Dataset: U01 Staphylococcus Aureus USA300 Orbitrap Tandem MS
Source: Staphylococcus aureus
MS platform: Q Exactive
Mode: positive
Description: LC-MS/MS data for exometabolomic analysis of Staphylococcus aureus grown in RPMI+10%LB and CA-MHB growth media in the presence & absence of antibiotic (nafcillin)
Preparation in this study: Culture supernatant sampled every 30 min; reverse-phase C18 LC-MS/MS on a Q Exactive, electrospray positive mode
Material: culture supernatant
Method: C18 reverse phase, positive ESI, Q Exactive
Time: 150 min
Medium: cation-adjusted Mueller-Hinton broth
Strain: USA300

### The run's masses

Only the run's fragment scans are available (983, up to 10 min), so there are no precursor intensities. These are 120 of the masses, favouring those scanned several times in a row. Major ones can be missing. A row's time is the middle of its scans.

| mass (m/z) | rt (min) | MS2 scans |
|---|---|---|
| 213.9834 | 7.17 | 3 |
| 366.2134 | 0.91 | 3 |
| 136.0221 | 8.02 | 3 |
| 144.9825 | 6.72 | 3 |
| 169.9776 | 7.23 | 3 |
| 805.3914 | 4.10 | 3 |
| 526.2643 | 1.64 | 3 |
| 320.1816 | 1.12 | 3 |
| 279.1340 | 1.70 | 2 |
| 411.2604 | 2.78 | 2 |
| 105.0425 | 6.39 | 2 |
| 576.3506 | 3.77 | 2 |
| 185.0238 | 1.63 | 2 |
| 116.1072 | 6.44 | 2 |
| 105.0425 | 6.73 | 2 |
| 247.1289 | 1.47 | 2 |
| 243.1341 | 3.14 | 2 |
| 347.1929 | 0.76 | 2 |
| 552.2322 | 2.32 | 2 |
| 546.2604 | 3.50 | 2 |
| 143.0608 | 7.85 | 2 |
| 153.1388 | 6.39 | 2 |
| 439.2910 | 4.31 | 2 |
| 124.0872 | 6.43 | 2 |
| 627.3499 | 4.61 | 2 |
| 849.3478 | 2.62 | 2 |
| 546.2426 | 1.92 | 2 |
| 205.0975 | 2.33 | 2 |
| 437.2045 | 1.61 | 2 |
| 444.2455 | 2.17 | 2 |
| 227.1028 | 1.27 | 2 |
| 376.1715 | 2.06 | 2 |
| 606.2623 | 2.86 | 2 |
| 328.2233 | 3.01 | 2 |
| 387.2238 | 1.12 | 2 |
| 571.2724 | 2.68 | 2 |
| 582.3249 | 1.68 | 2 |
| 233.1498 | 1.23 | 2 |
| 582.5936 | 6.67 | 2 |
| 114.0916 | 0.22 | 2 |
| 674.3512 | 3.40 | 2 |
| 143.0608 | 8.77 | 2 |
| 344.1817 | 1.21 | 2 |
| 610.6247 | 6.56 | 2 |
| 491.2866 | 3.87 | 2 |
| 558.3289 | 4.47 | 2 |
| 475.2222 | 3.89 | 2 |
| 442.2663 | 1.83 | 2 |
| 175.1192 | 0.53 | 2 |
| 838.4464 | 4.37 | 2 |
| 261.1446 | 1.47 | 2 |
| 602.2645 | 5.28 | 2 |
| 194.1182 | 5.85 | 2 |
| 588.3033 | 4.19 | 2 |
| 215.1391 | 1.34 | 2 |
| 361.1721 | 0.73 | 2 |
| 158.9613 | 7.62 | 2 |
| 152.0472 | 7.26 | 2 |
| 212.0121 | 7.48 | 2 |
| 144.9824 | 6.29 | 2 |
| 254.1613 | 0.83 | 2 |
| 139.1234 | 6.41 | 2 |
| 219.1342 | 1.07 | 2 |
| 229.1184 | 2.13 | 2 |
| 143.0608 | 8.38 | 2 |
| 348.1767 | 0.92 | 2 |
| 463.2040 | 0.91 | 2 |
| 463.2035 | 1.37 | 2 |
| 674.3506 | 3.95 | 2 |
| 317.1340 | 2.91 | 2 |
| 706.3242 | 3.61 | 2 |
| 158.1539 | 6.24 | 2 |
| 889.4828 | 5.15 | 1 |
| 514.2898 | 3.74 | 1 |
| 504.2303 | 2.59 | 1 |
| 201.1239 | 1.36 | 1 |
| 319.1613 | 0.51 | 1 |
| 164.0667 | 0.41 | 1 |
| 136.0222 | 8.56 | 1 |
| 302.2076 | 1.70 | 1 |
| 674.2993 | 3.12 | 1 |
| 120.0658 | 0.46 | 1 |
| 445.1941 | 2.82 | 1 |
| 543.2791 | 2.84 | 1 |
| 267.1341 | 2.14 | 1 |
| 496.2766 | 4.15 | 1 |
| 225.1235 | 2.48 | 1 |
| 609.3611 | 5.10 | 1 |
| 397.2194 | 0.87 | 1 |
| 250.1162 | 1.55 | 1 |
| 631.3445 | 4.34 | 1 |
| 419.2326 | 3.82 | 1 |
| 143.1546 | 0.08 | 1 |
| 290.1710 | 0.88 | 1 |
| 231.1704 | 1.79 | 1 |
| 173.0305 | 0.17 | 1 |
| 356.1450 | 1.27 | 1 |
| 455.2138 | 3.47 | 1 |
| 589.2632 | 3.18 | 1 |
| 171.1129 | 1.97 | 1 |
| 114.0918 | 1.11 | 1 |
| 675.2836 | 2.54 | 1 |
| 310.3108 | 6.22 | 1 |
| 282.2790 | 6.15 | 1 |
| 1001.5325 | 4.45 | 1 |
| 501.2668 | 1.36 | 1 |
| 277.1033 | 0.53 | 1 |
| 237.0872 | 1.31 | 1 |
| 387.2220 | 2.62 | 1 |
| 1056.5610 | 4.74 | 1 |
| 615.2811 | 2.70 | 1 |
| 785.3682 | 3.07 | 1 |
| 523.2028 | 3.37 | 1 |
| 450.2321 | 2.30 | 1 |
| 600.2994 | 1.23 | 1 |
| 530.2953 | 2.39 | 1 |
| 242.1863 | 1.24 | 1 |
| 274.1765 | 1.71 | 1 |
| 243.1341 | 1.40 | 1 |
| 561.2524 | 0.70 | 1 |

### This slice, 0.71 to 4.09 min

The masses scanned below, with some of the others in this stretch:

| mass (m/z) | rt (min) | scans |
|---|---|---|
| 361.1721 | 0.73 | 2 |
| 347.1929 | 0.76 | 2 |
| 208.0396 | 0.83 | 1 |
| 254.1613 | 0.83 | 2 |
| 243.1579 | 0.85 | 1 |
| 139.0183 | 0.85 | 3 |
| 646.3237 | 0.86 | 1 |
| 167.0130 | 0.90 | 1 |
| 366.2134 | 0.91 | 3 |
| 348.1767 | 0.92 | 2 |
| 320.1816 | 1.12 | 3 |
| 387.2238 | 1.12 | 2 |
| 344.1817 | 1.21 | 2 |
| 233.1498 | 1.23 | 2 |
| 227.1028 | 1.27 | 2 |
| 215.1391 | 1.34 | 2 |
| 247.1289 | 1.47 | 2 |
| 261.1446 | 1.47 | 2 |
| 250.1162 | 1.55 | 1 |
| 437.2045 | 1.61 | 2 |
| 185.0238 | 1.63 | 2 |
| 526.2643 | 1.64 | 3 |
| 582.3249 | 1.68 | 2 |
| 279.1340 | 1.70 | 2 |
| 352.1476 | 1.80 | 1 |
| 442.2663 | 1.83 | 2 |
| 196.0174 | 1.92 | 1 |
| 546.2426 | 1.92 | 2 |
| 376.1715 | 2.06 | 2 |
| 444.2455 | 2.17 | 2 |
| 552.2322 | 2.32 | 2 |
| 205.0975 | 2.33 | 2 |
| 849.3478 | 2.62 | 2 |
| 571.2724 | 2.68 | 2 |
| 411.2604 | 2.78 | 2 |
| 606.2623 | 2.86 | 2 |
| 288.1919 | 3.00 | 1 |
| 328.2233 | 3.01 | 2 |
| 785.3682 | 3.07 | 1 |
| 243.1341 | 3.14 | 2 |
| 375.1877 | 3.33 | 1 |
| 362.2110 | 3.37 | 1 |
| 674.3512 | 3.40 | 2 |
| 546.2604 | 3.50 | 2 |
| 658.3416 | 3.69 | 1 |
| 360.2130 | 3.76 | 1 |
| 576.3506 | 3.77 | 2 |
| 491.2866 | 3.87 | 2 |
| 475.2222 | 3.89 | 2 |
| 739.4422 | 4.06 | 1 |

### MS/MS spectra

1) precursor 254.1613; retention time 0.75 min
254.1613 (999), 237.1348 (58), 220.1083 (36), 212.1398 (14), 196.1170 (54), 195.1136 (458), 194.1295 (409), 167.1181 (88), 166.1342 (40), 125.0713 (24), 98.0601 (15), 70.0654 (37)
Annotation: Neutral losses: NH3 to 237.1348. Assigned ions: 237.1348 C11H17N4O2+, 195.1136 C10H15N2O2+, 194.1295 C10H16N3O+, 167.1181 C9H15N2O+, 166.1342 C9H16N3+, 70.0654 C4H8N+. [M+H]+ of C11H19N5O2; a weak lead is Verpacamide A, NC(N)=NCCCC1NC(=O)C2CCCN2C1=O or something close to it.

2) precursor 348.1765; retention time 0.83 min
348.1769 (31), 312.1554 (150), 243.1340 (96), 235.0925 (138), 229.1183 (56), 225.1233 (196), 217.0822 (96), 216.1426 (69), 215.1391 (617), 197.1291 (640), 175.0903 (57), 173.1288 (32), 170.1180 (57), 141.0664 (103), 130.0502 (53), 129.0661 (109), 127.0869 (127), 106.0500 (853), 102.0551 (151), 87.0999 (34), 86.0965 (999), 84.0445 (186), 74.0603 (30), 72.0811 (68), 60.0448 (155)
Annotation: Neutral losses: 2 H2O to 312.1554. Assigned product ions: 225.1233 C11H17N2O3+, 215.1391 C10H19N2O3+, 197.1291 C10H17N2O2+, 106.0500 C3H8NO3+, 86.0965 C5H12N+, 84.0445 C4H6NO+. [M+H]+ of C14H25N3O7; a weak lead is Glu-Leu-Ser, CC(C)CC(NC(=O)C(N)CCC(=O)O)C(=O)NC(CO)C(=O)O or something close to it.
Ranked candidates for C14H25N3O7 [M+H]+: Glu-Leu-Ser, CC(C)CC(NC(=O)C(N)CCC(=O)O)C(=O)NC(CO)C(=O)O (5%); Leu-Glu-Ser, CC(C)CC(N)C(=O)NC(CCC(=O)O)C(=O)NC(CO)C(=O)O (4%); Ile-Glu-Ser, CCC(C)C(N)C(=O)NC(CCC(=O)O)C(=O)NC(CO)C(=O)O (4%); not listed (87%)

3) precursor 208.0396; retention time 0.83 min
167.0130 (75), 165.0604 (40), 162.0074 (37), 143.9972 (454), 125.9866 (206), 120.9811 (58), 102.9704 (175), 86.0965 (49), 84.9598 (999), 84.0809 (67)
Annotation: Probably not a sample metabolite as such: calcium adduct ion, CaC7H10N3O2+.

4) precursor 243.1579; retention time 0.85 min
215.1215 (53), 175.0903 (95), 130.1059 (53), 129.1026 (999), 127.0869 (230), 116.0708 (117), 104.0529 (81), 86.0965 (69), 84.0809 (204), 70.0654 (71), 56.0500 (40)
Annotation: By mass alone: 86.0965 C5H12N+, 84.0809 C5H10N+, 70.0654 C4H8N+. Possible markers: 84.0809 (lysine or pipecolate immonium).

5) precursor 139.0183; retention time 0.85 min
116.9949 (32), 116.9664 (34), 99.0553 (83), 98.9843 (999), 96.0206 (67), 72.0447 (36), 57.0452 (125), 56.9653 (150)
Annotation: By mass alone: 57.0452 C2H5N2+.

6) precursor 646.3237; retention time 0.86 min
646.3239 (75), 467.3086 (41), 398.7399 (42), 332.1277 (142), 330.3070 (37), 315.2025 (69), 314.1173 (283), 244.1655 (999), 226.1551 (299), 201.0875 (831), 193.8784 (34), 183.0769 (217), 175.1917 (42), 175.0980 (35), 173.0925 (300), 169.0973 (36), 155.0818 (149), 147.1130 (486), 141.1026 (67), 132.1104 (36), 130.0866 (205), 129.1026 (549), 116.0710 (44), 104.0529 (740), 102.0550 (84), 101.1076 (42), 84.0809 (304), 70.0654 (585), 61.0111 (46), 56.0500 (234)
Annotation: Assigned ions: 244.1655 C11H22N3O3+, 201.0875 C8H13N2O4+, 104.0529 C4H10NS+, 70.0654 C4H8N+. [M+H]+ of C27H47N7O9S; probably CSCCC(NC(=O)C(C)NC(=O)C(N)CCC(=O)O)C(=O)NC(C)C(=O)N1CCCC1C(=O)NC(CCCCN)C(=O)O or a near isomer.

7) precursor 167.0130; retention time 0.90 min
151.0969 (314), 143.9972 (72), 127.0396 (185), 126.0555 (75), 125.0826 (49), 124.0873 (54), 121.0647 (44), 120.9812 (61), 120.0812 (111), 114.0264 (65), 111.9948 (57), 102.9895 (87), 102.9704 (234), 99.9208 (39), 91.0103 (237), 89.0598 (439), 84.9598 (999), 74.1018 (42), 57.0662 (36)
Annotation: Not annotated.

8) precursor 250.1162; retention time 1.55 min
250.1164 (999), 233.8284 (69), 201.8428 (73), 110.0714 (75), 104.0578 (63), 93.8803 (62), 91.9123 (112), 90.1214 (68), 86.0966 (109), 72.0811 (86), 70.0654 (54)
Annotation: Composition C10H17N3NaO3+; not identified further. Another ion of the same compound would help confirm this.

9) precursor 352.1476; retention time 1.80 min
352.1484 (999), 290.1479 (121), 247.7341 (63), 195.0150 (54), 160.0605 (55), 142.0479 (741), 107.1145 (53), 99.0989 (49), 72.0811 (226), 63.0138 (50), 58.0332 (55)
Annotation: Likely formula C14H23N3O6 ([M+Na]+, ion C14H23N3NaO6+). A better scan would help confirm this.
Ranked candidates for C14H23N3O6 [M+Na]+: CC(C)C(NC(=O)C1CCC(=O)N1)C(=O)NC(C(=O)O)C(C)O (in silico) (10%); not listed (90%)

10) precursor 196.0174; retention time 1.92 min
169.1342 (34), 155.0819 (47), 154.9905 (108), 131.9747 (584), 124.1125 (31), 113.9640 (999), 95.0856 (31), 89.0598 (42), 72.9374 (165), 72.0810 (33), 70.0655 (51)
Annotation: Reads as inorganic or metal-containing ion.

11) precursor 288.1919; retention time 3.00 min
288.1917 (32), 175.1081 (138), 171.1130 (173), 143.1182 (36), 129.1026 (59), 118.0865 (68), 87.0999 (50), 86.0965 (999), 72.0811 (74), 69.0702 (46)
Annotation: Assigned ions: 171.1130 C8H15N2O2+, 86.0965 C5H12N+. [M+H]+ of C13H25N3O4; a weak lead is Ile-Gly-Val, CCC(C)C(N)C(=O)NCC(=O)NC(C(=O)O)C(C)C or something close to it.
Ranked candidates for C13H25N3O4 [M+H]+: Ile-Gly-Val, CCC(C)C(N)C(=O)NCC(=O)NC(C(=O)O)C(C)C (35%); Leu-Gly-Val, CC(C)CC(N)C(=O)NCC(=O)NC(C(=O)O)C(C)C (6%); not listed (59%)

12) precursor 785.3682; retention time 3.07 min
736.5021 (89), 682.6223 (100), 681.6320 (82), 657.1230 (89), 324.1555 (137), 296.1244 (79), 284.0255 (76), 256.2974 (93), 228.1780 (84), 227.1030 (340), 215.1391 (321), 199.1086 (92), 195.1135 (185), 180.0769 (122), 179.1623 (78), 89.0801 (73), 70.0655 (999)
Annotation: Likely formula C33H52N8O14 ([M+H]+, ion C33H53N8O14+). A better scan would help confirm this.
Ranked candidates for C33H52N8O14 [M+H]+: CC(C)CC(NC(=O)C(CCC(=O)O)NC(=O)C1CCCN1C(=O)C1CCCN1C(=O)C(CO)NC(=O)C(N)CCC(=O)O)C(=O)NC(CC(N)=O)C(=O)O (in silico) (9%); CCC(C)C(NC(=O)C(CCC(=O)O)NC(=O)C1CCCN1C(=O)C1CCCN1C(=O)C(CO)NC(=O)C(N)CCC(=O)O)C(=O)NC(CC(N)=O)C(=O)O (in silico) (3%); not listed (88%)

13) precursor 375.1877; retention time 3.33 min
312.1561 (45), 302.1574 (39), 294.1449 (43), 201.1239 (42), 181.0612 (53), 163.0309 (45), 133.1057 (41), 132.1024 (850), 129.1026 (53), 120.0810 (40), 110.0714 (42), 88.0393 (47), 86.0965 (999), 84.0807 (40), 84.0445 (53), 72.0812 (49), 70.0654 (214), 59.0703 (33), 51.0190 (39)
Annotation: Peaks explained: 132.1024 C6H14NO2+, 86.0965 C5H12N+. [M+H]+ of C15H26N4O7; a weak lead is Gln-Asp-Ile, CCC(C)C(NC(=O)C(CC(=O)O)NC(=O)C(N)CCC(N)=O)C(=O)O or something close to it.

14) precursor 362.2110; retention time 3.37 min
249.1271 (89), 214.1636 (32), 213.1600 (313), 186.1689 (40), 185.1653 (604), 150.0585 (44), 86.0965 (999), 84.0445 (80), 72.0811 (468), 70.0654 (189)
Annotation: Fragment formulas: 185.1653 C10H21N2O+, 86.0965 C5H12N+, 72.0811 C4H10N+. Likely formula C16H31N3O4S ([M+H]+, ion C16H32N3O4S+). Likely class: Polypeptides.
Ranked candidates for C16H31N3O4S [M+H]+: Ile-Val-Met, CCC(C)C(N)C(=O)NC(C(=O)NC(CCSC)C(=O)O)C(C)C (19%); Leu-Val-Met, CSCCC(NC(=O)C(NC(=O)C(N)CC(C)C)C(C)C)C(=O)O (5%); Val-Ile-Met, CCC(C)C(NC(=O)C(N)C(C)C)C(=O)NC(CCSC)C(=O)O (4%); not listed (72%)

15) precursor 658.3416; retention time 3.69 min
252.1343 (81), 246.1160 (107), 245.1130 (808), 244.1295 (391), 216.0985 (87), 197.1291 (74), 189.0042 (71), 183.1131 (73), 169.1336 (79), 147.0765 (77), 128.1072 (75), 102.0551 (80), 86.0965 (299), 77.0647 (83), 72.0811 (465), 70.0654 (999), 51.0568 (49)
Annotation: By mass alone: 147.0765 C5H11N2O3+, 102.0551 C4H8NO2+, 86.0965 C5H12N+, 72.0811 C4H10N+, 70.0654 C4H8N+. Possible markers: 86.0965 (leucine or isoleucine immonium), 70.0654 (proline immonium).

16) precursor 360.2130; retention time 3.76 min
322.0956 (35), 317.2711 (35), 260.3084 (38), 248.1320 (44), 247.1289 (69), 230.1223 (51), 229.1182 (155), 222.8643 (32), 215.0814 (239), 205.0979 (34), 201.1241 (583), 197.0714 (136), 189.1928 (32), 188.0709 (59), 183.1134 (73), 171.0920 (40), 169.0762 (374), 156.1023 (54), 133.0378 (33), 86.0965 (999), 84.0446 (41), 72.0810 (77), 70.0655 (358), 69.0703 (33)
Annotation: Fragment formulas: 229.1182 C10H17N2O4+, 201.1241 C9H17N2O3+, 197.0714 C12H9N2O+, 169.0762 C11H9N2+, 86.0965 C5H12N+, 70.0655 C4H8N+. Likely formula C16H29N3O6 ([M+H]+, ion C16H30N3O6+).
Ranked candidates for C16H29N3O6 [M+H]+: Leu-Asp-Leu, CC(C)CC(N)C(=O)NC(CC(=O)O)C(=O)NC(CC(C)C)C(=O)O (15%); Leu-Glu-Val, CC(C)CC(N)C(=O)NC(CCC(=O)O)C(=O)NC(C(=O)O)C(C)C (10%); Leu-Asp-Ile, CCC(C)C(NC(=O)C(CC(=O)O)NC(=O)C(N)CC(C)C)C(=O)O (8%); Ile-Asp-Ile, CCC(C)C(N)C(=O)NC(CC(=O)O)C(=O)NC(C(=O)O)C(C)CC (8%); Ile-Leu-Asp, CCC(C)C(N)C(=O)NC(CC(C)C)C(=O)NC(CC(=O)O)C(=O)O (7%); not listed (52%)

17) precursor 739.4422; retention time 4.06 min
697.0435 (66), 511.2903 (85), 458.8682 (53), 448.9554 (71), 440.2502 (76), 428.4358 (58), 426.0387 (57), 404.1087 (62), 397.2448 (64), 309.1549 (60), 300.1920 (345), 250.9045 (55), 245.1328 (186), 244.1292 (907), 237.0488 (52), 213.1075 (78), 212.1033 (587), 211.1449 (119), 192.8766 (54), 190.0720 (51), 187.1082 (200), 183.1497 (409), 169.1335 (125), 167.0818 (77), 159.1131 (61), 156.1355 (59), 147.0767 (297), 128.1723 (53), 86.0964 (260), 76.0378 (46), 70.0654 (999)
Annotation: By mass alone: 167.0818 C8H11N2O2+, 159.1131 C7H15N2O2+, 147.0767 C5H11N2O3+, 86.0964 C5H12N+, 70.0654 C4H8N+. Possible markers: 86.0964 (leucine or isoleucine immonium), 70.0654 (proline immonium).

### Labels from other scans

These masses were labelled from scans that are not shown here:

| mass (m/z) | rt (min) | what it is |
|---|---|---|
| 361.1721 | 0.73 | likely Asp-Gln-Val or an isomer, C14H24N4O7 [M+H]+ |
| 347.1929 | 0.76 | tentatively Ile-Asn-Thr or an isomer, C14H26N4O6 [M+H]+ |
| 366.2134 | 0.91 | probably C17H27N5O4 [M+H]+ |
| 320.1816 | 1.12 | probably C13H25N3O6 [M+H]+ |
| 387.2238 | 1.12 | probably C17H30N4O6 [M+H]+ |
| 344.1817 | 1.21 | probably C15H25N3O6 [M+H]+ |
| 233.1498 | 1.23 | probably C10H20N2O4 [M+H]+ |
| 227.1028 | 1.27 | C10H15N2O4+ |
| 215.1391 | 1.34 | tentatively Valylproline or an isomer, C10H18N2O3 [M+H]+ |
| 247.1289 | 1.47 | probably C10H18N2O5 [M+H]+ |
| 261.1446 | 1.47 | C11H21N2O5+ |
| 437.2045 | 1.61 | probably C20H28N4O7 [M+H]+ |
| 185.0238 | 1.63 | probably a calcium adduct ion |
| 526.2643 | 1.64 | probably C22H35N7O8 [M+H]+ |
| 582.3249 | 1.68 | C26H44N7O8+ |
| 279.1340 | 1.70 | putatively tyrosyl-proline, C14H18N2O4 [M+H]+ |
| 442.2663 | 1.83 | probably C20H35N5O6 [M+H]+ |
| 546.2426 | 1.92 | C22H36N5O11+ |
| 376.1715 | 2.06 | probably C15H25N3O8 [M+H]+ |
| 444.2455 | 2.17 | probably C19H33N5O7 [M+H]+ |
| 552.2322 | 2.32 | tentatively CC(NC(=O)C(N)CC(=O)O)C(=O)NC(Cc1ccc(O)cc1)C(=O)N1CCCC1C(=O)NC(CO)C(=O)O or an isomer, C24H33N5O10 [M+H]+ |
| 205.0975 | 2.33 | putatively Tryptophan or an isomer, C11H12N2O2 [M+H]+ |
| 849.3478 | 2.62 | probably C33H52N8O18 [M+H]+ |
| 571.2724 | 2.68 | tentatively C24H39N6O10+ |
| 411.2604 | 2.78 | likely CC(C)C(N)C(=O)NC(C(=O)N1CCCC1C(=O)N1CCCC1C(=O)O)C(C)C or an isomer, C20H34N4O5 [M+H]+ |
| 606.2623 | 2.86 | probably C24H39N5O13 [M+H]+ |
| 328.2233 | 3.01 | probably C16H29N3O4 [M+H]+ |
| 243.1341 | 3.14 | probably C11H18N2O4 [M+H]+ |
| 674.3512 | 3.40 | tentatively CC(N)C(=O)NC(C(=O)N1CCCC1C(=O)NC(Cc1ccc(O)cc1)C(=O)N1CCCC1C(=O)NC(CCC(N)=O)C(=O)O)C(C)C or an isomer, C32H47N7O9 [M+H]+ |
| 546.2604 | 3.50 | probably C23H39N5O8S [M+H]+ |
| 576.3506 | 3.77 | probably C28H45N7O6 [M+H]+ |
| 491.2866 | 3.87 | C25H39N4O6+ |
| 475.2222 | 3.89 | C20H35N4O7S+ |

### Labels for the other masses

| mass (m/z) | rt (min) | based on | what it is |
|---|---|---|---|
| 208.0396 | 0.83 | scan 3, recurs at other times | probably a calcium adduct ion (perhaps background, or a peak's tail) |
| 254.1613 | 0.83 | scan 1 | tentatively Verpacamide A or an isomer, C11H19N5O2 [M+H]+ |
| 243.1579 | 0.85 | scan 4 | unlabelled |
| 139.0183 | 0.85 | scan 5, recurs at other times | unlabelled (perhaps background, or a peak's tail) |
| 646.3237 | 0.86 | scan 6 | likely CSCCC(NC(=O)C(C)NC(=O)C(N)CCC(=O)O)C(=O)NC(C)C(=O)N1CCCC1C(=O)NC(CCCCN)C(=O)O or an isomer, C27H47N7O9S [M+H]+ |
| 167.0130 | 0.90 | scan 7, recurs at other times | unlabelled (perhaps background, or a peak's tail) |
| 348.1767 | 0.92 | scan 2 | tentatively Glu-Leu-Ser or an isomer, C14H25N3O7 [M+H]+ |
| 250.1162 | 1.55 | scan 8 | probably C10H17N3NaO3+ |
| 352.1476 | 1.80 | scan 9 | probably C14H23N3O6 [M+Na]+ |
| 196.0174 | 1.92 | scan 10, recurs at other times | probably an inorganic or metal-containing ion (perhaps background, or a peak's tail) |
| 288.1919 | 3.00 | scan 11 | tentatively Ile-Gly-Val or an isomer, C13H25N3O4 [M+H]+ |
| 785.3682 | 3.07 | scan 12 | probably C33H52N8O14 [M+H]+ |
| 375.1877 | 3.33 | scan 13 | tentatively Gln-Asp-Ile or an isomer, C15H26N4O7 [M+H]+ |
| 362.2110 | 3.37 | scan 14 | probably C16H31N3O4S [M+H]+ |
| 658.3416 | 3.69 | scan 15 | unlabelled |
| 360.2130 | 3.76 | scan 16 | probably C16H29N3O6 [M+H]+ |
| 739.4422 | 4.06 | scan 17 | unlabelled |